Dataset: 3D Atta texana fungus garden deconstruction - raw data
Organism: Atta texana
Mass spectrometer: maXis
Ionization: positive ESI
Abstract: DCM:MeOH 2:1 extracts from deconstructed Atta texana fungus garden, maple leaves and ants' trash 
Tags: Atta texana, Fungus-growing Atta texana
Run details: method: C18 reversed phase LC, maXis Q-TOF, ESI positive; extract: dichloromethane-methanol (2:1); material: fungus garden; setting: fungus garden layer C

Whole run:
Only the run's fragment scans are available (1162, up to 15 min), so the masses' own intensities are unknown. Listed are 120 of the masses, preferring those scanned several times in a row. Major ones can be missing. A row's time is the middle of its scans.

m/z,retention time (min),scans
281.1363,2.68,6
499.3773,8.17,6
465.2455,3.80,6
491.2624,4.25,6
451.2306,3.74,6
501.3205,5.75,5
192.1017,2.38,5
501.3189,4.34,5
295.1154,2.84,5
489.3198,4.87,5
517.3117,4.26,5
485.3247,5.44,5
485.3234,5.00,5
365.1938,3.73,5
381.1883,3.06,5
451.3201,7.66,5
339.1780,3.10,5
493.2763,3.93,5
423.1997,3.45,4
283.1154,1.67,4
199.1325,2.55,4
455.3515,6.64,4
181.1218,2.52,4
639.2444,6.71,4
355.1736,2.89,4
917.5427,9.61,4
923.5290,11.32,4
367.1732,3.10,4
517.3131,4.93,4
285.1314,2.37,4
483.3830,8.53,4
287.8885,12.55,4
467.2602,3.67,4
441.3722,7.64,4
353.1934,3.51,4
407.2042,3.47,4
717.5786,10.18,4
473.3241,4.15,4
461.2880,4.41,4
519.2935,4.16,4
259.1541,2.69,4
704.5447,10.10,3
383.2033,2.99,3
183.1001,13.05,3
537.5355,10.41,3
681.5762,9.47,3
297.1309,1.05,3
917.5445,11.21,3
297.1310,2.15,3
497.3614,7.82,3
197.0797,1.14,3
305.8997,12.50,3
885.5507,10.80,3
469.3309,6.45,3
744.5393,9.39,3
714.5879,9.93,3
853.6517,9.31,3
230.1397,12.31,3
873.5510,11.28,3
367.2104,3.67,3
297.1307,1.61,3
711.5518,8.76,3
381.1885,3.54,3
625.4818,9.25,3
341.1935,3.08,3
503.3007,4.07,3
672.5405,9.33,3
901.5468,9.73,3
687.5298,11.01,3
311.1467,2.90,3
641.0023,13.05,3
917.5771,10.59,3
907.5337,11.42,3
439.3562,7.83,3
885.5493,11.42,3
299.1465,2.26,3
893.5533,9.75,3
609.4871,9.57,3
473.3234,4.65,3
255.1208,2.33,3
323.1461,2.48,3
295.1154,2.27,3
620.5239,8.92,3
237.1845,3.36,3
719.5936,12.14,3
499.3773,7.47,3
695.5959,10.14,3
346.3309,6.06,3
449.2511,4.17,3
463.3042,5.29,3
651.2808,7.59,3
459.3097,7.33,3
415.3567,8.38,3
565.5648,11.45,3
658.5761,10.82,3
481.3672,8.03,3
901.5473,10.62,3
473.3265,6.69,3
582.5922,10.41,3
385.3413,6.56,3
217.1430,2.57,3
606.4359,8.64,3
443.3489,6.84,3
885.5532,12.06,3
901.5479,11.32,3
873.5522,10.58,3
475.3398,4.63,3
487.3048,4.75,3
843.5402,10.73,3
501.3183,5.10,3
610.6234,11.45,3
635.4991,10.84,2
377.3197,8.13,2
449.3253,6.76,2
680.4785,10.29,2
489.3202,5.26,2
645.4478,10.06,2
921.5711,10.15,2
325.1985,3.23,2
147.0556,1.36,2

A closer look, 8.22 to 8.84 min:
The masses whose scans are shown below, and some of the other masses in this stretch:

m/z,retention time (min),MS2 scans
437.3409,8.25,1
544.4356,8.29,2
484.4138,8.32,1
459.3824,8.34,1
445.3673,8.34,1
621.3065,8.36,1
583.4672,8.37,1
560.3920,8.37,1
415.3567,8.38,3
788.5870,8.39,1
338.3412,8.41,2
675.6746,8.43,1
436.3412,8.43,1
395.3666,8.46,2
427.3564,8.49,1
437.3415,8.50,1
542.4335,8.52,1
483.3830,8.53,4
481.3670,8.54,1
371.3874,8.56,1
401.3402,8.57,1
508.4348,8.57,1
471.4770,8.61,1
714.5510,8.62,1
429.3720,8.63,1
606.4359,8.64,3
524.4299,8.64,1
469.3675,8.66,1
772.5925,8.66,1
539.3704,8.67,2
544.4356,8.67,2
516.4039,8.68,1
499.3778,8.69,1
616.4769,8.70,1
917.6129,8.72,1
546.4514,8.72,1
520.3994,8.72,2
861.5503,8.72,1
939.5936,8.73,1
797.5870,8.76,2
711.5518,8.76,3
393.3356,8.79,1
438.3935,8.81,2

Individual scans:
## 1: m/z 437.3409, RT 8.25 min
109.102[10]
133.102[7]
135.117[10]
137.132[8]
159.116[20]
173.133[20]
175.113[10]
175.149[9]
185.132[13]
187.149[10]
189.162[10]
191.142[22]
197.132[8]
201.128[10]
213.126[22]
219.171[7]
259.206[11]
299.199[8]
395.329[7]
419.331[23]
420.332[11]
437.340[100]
Likely formula C30H44O2 ([M+H]+, ion C30H45O2+). (p = 0.79).
Assigned peaks: 109.102 = C8H13+ | 135.117 = C10H15+ | 137.132 = C10H17+ | 173.133 = C13H17+ | 185.132 = C14H17+ | 187.149 = C14H19+ | 191.142 = C13H19O+ | 197.132 = C15H17+ | 201.128 = C14H17O+ | 213.126 = C15H17O+ | 259.206 = C18H27O+ (loss of C12H18O) | 299.199 = C20H27O2+ (loss of C10H18) | 395.329 = C28H43O+ (loss of C2H2O) | 419.331 = C30H43O+ (loss of H2O) | 437.340 = C30H45O2+ precursor

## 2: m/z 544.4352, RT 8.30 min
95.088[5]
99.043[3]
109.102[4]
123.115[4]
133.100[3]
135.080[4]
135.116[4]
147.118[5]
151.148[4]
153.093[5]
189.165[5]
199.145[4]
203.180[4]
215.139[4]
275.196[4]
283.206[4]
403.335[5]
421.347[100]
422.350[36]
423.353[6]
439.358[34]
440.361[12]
Likely formula C34H54O4 ([M+NH4]+, ion C34H58NO4+). Some main peaks are unassigned, so the spectrum may be mixed.

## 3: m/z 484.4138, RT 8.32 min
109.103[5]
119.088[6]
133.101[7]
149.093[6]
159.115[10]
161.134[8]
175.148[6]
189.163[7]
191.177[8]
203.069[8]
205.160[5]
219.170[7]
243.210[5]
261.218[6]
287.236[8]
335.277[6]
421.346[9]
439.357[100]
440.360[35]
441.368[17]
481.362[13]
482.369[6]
Best ion formula, uncertain: C32H54NO2+. (p = 0.63).
Assigned peaks: 175.148 = C13H19+ | 189.163 = C14H21+ | 243.210 = C18H27+ | 287.236 = C20H31O+ (loss of C12H23NO) | 421.346 = C30H45O+ | 439.357 = C30H47O2+ (loss of C2H7N)
Possible structures (probability): 18% C=C(C)C1CCC=C2CCC3(C)C(CCC4C5(C)CCC(OC(C)=O)C(C)(C)C5CCC43C)C21 as [M+NH4]+ | 9% C=C(C)C1CCCC2=CCC3(C)C(CCC4C5(C)CCC(OC(C)=O)C(C)(C)C5CCC43C)C21 as [M+NH4]+ | 3% C=C(C)C1CCC2(COC(C)=O)CCC3(C)C(CCC4C5(C)CCCNC(C)(C)C5CCC43C)C12 as [M+H]+ | 70% none of these

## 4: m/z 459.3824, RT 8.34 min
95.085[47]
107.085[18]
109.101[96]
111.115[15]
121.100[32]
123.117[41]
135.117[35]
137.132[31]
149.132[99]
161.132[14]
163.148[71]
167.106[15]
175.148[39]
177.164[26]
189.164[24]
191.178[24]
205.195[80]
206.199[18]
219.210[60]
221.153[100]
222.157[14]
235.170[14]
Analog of Alpha-Boswellic acid (CC1(C)CCC2(C)CCC3(C)C(=CCC4C5(C)CCC(O)C(C)(C(=O)O)C5CCC43C)C2C1); mass difference +2.0157, +H2. That gives C30H50O3 ([M+H]+). The formula is firmer than the structure.
Assigned peaks: 95.085 = C7H11+ | 107.085 = C8H11+ | 109.101 = C8H13+ | 123.117 = C9H15+ | 135.117 = C10H15+ | 137.132 = C10H17+ | 149.132 = C11H17+ | 161.132 = C12H17+ | 163.148 = C12H19+ | 175.148 = C13H19+ | 177.164 = C13H21+ | 189.164 = C14H21+ | 205.195 = C15H25+ | 219.210 = C16H27+ | 221.153 = C14H21O2+

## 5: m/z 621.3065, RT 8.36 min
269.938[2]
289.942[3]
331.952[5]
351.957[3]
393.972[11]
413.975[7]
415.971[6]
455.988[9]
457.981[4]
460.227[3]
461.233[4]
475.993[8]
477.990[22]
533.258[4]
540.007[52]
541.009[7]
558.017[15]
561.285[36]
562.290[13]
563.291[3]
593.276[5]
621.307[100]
Precursor loses C2H4 to 593.276, C2H4O2 to 561.285.

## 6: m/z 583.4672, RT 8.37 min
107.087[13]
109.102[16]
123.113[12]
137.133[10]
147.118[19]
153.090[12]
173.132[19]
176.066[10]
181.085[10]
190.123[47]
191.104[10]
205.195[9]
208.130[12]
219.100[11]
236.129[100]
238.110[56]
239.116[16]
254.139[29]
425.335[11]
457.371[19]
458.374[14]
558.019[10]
Fragments with one fitting formula: 173.132 C13H17+, 109.102 C8H13+.

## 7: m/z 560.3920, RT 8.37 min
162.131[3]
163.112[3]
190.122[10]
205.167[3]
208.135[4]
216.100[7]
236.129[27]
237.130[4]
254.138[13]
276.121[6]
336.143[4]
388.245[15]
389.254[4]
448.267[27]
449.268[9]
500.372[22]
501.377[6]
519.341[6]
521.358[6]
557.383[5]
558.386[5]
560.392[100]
Likely formula C31H55NO6 ([M+Na]+, ion C31H55NNaO6+). (p = 0.78).
Assigned peaks: 163.112 = C11H15O+ | 190.122 = C12H16NO+ | 216.100 = C11H15NNaO2+ | 254.138 = C13H20NO4+ | 276.121 = C13H19NNaO4+ | 388.245 = C21H35NNaO4+ (loss of C10H20O2) | 389.254 = C21H36NNaO4+• | 448.267 = C23H39NNaO6+ (loss of C8H16) | 500.372 = C29H51NNaO4+ (loss of C2H4O2)

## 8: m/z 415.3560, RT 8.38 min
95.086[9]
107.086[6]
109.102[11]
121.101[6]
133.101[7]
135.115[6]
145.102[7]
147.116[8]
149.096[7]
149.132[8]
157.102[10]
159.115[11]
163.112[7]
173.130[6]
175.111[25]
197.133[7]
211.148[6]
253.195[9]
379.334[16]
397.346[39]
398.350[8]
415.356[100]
Likely formula C28H46O2 ([M+H]+, ion C28H47O2+). (p = 0.84).
Assigned peaks: 95.086 = C7H11+ | 107.086 = C8H11+ | 147.116 = C11H15+ | 149.096 = C10H13O+ | 149.132 = C11H17+ | 157.102 = C12H13+ | 163.112 = C11H15O+ | 175.111 = C12H15O+ | 197.133 = C15H17+ | 211.148 = C16H19+ | 379.334 = C28H43+ (loss of 2 H2O) | 397.346 = C28H45O+ (loss of H2O) | 415.356 = C28H47O2+ precursor
Possible structures for C28H46O2 [M+H]+ (probability): 17% CC(C)C(C)CCC(C)C1CCC2C3C(C=O)=C4CC(O)CCC4(C)C3CCC12C | 12% 7-Ketocampesterol, CC(C)C(C)CCC(C)C1CCC2C3C(=O)C=C4CC(O)CCC4(C)C3CCC12C | 3% CCC(CCCC1CCC2C3C(=O)C=C4CC(O)CCC4(C)C3CCC12C)C(C)C | 68% none of these

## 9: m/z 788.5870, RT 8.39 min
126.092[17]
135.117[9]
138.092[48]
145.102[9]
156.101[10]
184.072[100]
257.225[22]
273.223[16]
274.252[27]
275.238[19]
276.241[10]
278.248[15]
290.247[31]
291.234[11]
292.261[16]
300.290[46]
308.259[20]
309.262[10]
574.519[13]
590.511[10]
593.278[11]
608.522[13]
Precursor loses C6H12O6 to 608.522. Fragments with one fitting formula: 138.092 C8H12NO+, 135.117 C10H15+, 126.092 C7H12NO+.

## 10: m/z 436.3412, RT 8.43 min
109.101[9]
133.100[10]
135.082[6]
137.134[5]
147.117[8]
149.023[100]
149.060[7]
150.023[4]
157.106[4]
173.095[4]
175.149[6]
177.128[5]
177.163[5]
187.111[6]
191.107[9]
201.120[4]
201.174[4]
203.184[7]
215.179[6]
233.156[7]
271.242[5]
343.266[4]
Best ion formula, uncertain: C26H46NO4+. (p = 0.85).
Assigned peaks: 109.101 = C8H13+ | 147.117 = C11H15+ | 149.023 = C8H5O3+ | 149.060 = C9H9O2+ | 177.128 = C12H17O+ | 177.163 = C13H21+ | 187.111 = C13H15O+ | 191.107 = C12H15O2+ | 215.179 = C16H23+ | 271.242 = C20H31+ (loss of C6H15NO4)

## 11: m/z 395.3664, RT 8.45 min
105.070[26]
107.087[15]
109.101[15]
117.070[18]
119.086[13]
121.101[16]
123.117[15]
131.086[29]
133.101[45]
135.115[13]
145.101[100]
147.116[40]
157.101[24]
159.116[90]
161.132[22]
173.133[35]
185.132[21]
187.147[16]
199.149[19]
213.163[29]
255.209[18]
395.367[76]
Best ion formula, uncertain: C29H47+. (p = 0.88).
Assigned peaks: 105.070 = C8H9+ | 109.101 = C8H13+ | 117.070 = C9H9+ | 119.086 = C9H11+ | 123.117 = C9H15+ | 131.086 = C10H11+ | 147.116 = C11H15+ | 157.101 = C12H13+ | 159.116 = C12H15+ | 161.132 = C12H17+ | 173.133 = C13H17+ | 185.132 = C14H17+ | 187.147 = C14H19+ | 213.163 = C16H21+ (loss of C13H26) | 395.367 = C29H47+ precursor
Possible structures (probability): 19% Ikshusterol, CCC(CCC(C)C1CCC2C3C(O)C=C4CC(O)CCC4(C)C3CCC12C)C(C)C as [M+H-2H2O]+ | 4% Stigmast-4-ene-3,6-diol, CCC(CCC(C)C1CCC2C3CC(O)C4=CC(O)CCC4(C)C3CCC12C)C(C)C as [M+H-2H2O]+ | 4% CCC(CCC(C)C1CCC2C3C=CC4=CC=CCC4(C)C3CCC12C)C(C)C as [M+H]+ | 73% none of these

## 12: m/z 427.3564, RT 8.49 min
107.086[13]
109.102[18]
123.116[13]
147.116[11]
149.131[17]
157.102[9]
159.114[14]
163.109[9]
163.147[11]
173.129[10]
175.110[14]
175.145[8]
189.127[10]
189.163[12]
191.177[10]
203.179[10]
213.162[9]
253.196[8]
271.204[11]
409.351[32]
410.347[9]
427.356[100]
Best ion formula, uncertain: C29H47O2+.

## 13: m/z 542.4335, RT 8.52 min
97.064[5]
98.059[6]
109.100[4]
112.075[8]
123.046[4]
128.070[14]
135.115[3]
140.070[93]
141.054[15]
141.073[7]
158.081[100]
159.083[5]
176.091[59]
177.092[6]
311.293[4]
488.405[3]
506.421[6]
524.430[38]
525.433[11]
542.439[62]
Fragments with one fitting formula: 158.081 C7H12NO3+, 128.070 C6H10NO2+.

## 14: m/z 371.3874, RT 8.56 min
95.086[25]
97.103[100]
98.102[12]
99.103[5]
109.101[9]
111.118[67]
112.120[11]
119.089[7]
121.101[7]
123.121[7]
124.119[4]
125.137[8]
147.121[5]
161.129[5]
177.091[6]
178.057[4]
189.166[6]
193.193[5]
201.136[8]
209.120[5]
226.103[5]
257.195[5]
Fragments with one fitting formula: 109.101 C8H13+, 95.086 C7H11+.

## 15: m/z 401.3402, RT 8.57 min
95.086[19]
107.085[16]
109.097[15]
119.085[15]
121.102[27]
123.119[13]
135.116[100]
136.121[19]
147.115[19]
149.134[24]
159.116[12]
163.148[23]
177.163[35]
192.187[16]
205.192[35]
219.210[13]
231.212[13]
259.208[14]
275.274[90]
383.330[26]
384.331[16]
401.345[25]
Likely formula C27H44O2 ([M+H]+, ion C27H45O2+). (p = 0.76).
Assigned peaks: 95.086 = C7H11+ | 107.085 = C8H11+ | 119.085 = C9H11+ | 135.116 = C10H15+ | 159.116 = C12H15+ | 163.148 = C12H19+ | 177.163 = C13H21+ | 219.210 = C16H27+ (loss of C11H18O2) | 231.212 = C17H27+ (loss of C10H18O2) | 275.274 = C20H35+ (loss of C7H10O2) | 383.330 = C27H43O+ (loss of H2O) | 401.345 = C27H45O2+ precursor

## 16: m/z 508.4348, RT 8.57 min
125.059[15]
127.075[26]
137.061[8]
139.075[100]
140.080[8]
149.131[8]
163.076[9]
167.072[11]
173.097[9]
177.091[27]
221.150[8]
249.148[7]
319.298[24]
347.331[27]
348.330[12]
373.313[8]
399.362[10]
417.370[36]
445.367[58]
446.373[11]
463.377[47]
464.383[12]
Best ion formula, uncertain: C31H58NO4+. A better scan would help confirm this. (p = 0.80).
Assigned peaks: 125.059 = C7H9O2+ | 127.075 = C7H11O2+ | 139.075 = C8H11O2+ | 163.076 = C10H11O2+ | 173.097 = C12H13O+ | 177.091 = C11H13O2+ | 249.148 = C15H21O3+ | 347.331 = C24H43O+ (loss of C7H15NO3) | 399.362 = C28H47O+ | 445.367 = C29H49O3+ | 463.377 = C29H51O4+ (loss of C2H7N)

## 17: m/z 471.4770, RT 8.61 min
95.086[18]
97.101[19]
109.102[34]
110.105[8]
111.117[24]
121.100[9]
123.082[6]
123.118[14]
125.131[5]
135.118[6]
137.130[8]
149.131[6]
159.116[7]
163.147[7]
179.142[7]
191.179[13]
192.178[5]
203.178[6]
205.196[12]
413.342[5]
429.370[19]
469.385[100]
Fragments with one fitting formula: 163.147 C12H19+, 159.116 C12H15+, 111.117 C8H15+, 97.101 C7H13+, 95.086 C7H11+.

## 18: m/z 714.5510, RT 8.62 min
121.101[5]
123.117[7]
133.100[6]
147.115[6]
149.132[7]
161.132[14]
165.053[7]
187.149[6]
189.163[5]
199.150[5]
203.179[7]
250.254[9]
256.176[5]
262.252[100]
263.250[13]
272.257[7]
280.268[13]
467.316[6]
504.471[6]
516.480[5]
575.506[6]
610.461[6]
Likely the lipid HexCer 34:2;O3 (C40H75NO9, [M+H]+). (p = 0.75).
Assigned peaks: 123.117 = C9H15+ | 149.132 = C11H17+ | 161.132 = C12H17+ | 203.179 = C15H23+ | 262.252 = C18H32N+ | 272.257 = C16H34NO2+ | 516.480 = C34H62NO2+ (loss of C6H14O7)

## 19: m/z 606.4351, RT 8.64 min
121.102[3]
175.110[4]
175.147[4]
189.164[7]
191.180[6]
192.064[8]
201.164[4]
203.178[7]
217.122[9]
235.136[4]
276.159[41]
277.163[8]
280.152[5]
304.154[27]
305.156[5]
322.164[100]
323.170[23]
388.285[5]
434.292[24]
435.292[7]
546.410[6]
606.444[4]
Best ion formula, uncertain: C35H60NO7+. A better scan would help confirm this. (p = 0.80).
Assigned peaks: 189.164 = C14H21+ | 191.180 = C14H23+ | 203.178 = C15H23+ | 217.122 = C14H17O2+ | 276.159 = C16H22NO3+ | 304.154 = C17H22NO4+ | 322.164 = C17H24NO5+ | 388.285 = C24H38NO3+ | 434.292 = C25H40NO5+ (loss of C10H20O2)

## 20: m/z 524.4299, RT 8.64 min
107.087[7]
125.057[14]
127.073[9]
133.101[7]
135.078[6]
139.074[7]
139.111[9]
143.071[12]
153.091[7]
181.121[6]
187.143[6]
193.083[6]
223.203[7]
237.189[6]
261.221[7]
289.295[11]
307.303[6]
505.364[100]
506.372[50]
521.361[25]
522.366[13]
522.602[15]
No confident match or formula.

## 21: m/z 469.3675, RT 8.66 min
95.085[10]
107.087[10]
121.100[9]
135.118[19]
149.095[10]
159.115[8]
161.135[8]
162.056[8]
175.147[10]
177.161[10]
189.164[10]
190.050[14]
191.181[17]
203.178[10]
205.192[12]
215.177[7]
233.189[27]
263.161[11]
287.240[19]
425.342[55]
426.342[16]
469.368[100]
The ion is C31H49O3+. A better scan would help confirm this.

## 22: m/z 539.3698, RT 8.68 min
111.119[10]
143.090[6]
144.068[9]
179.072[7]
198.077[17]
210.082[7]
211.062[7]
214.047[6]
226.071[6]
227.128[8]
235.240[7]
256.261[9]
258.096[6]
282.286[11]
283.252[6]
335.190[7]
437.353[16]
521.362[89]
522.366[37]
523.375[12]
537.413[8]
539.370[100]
Best ion formula, uncertain: C32H52NaO5+. A better scan would help confirm this. (p = 0.79).
Assigned peaks: 227.128 = C12H19O4+ | 521.362 = C32H50NaO4+ (loss of H2O) | 539.370 = C32H52NaO5+ precursor

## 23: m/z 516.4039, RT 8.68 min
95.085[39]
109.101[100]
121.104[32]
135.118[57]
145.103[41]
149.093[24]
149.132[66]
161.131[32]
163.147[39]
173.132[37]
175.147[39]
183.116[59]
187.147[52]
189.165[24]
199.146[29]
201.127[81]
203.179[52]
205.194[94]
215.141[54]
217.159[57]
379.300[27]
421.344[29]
Likely formula C32H50O4 ([M+NH4]+, ion C32H54NO4+). (p = 0.94).
Assigned peaks: 95.085 = C7H11+ | 109.101 = C8H13+ | 135.118 = C10H15+ | 149.132 = C11H17+ | 173.132 = C13H17+ | 175.147 = C13H19+ | 183.116 = C14H15+ | 187.147 = C14H19+ | 201.127 = C14H17O+ | 203.179 = C15H23+ | 217.159 = C15H21O+

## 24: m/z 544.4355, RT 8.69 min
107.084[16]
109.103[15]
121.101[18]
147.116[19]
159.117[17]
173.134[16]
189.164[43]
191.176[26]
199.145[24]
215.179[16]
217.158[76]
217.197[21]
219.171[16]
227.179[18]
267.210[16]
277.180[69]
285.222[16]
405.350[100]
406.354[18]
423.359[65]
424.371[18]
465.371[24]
Best ion formula, uncertain: C34H58NO4+. A better scan would help confirm this.

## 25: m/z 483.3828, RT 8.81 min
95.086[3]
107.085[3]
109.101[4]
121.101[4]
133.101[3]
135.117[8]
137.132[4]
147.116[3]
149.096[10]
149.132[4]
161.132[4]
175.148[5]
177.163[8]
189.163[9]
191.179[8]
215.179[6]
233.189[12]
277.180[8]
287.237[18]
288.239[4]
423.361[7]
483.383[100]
Tentatively CC(=O)OC1CCC2(C)C(CCC3(C)C2C(=O)C=C2C4C(C)C(C)CCC4(C)CCC23C)C1(C)C or a related isomer (C32H50O3, [M+H]+). (p = 0.51). Class: Prenol lipids.
Assigned peaks: 95.086 = C7H11+ | 107.085 = C8H11+ | 109.101 = C8H13+ | 135.117 = C10H15+ | 137.132 = C10H17+ | 147.116 = C11H15+ | 149.096 = C10H13O+ | 149.132 = C11H17+ | 161.132 = C12H17+ | 175.148 = C13H19+ | 177.163 = C13H21+ | 189.163 = C14H21+ | 191.179 = C14H23+ | 215.179 = C16H23+ | 233.189 = C16H25O+ | 277.180 = C17H25O3+ | 287.237 = C20H31O+ (loss of C12H20O2) | 423.361 = C30H47O+ (loss of C2H4O2) | 483.383 = C32H51O3+ precursor
Possible structures for C32H50O3 [M+H]+ (probability): 17% CC(=O)OC1CCC2(C)C(CCC3(C)C2C(=O)C=C2C4C(C)C(C)CCC4(C)CCC23C)C1(C)C | 9% CC(=O)OC1CCC2(C)C(CCC3(C)C2C(=O)C=C2C4CC(C)(C)CCC4(C)CCC23C)C1(C)C | 4% CC(=O)OC1CCC2(C)C3=CC(=O)C4C5CC(C)(C)CCC5(C)CCC4(C)C3(C)CCC2C1(C)C | 4% CC(=O)OC1CCC2(C)C(CCC3(C)C2C(=O)C=C2C4C(C(C)C)CCC4(C)CCC23C)C1(C)C | 66% none of these

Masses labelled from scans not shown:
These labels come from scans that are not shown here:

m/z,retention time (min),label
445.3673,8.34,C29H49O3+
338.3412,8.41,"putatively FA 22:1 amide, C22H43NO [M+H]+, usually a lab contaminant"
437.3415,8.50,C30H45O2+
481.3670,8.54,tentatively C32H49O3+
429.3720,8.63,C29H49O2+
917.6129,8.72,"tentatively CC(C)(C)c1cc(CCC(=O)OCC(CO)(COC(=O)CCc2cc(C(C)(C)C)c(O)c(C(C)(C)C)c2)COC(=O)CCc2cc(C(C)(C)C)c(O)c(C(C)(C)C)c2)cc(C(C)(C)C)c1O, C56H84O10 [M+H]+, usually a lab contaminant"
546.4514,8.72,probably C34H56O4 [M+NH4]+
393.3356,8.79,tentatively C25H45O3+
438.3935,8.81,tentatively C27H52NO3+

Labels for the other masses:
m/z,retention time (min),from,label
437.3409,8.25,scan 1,probably C30H44O2 [M+H]+
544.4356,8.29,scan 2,probably C34H54O4 [M+NH4]+ (the spectrum may be mixed)
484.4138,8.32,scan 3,tentatively C32H54NO2+
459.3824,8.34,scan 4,probably C30H50O3 [M+H]+
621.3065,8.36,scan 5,unknown
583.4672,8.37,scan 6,unknown
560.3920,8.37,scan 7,probably C31H55NO6 [M+Na]+
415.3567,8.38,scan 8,probably C28H46O2 [M+H]+
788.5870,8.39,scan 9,unknown
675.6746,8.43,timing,"probably [2M+H]+ of the molecule that gives 338.3412 (putatively FA 22:1 amide), usually a lab contaminant"
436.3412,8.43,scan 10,tentatively C26H46NO4+
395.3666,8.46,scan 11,tentatively C29H47+
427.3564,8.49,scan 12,tentatively C29H47O2+
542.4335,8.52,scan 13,unknown
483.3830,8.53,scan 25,"tentatively CC(=O)OC1CCC2(C)C(CCC3(C)C2C(=O)C=C2C4C(C)C(C)CCC4(C)CCC23C)C1(C)C or an isomer, C32H50O3 [M+H]+"
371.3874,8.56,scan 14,unknown
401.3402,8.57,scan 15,probably C27H44O2 [M+H]+
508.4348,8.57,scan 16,tentatively C31H58NO4+
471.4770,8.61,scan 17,unknown
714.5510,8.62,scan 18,"likely HexCer 34:2;O3, C40H75NO9 [M+H]+"
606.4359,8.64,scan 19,tentatively C35H60NO7+
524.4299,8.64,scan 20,unknown
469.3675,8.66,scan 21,probably C31H49O3+
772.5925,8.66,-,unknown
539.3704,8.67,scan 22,tentatively C32H52NaO5+
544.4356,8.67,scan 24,tentatively C34H58NO4+
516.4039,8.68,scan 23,probably C32H50O4 [M+NH4]+
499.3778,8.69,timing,probably [M+H]+ of the molecule that gives 516.4039 (C32H50O4)
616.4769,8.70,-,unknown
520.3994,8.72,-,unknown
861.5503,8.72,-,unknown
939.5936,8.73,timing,"probably [M+Na]+ of the molecule that gives 917.6129 (C56H84O10), usually a lab contaminant"
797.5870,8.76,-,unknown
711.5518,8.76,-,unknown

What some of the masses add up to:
- At 8.41 min, 2 masses probably come from one molecule, putatively FA 22:1 amide (C22H43NO), usually a lab contaminant: 338.3412 [M+H]+ and 675.6746 [2M+H]+.
- At 8.68 min, 2 masses probably come from one molecule, C32H50O4: 516.4039 [M+NH4]+ and 499.3778 [M+H]+.
- At 8.72 min, 2 masses probably come from one molecule, tentatively CC(C)(C)c1cc(CCC(=O)OCC(CO)(COC(=O)CCc2cc(C(C)(C)C)c(O)c(C(C)(C)C)c2)COC(=O)CCc2cc(C(C)(C)C)c(O)c(C(C)(C)C)c2)cc(C(C)(C)C)c1O (C56H84O10), usually a lab contaminant: 917.6129 [M+H]+ and 939.5936 [M+Na]+.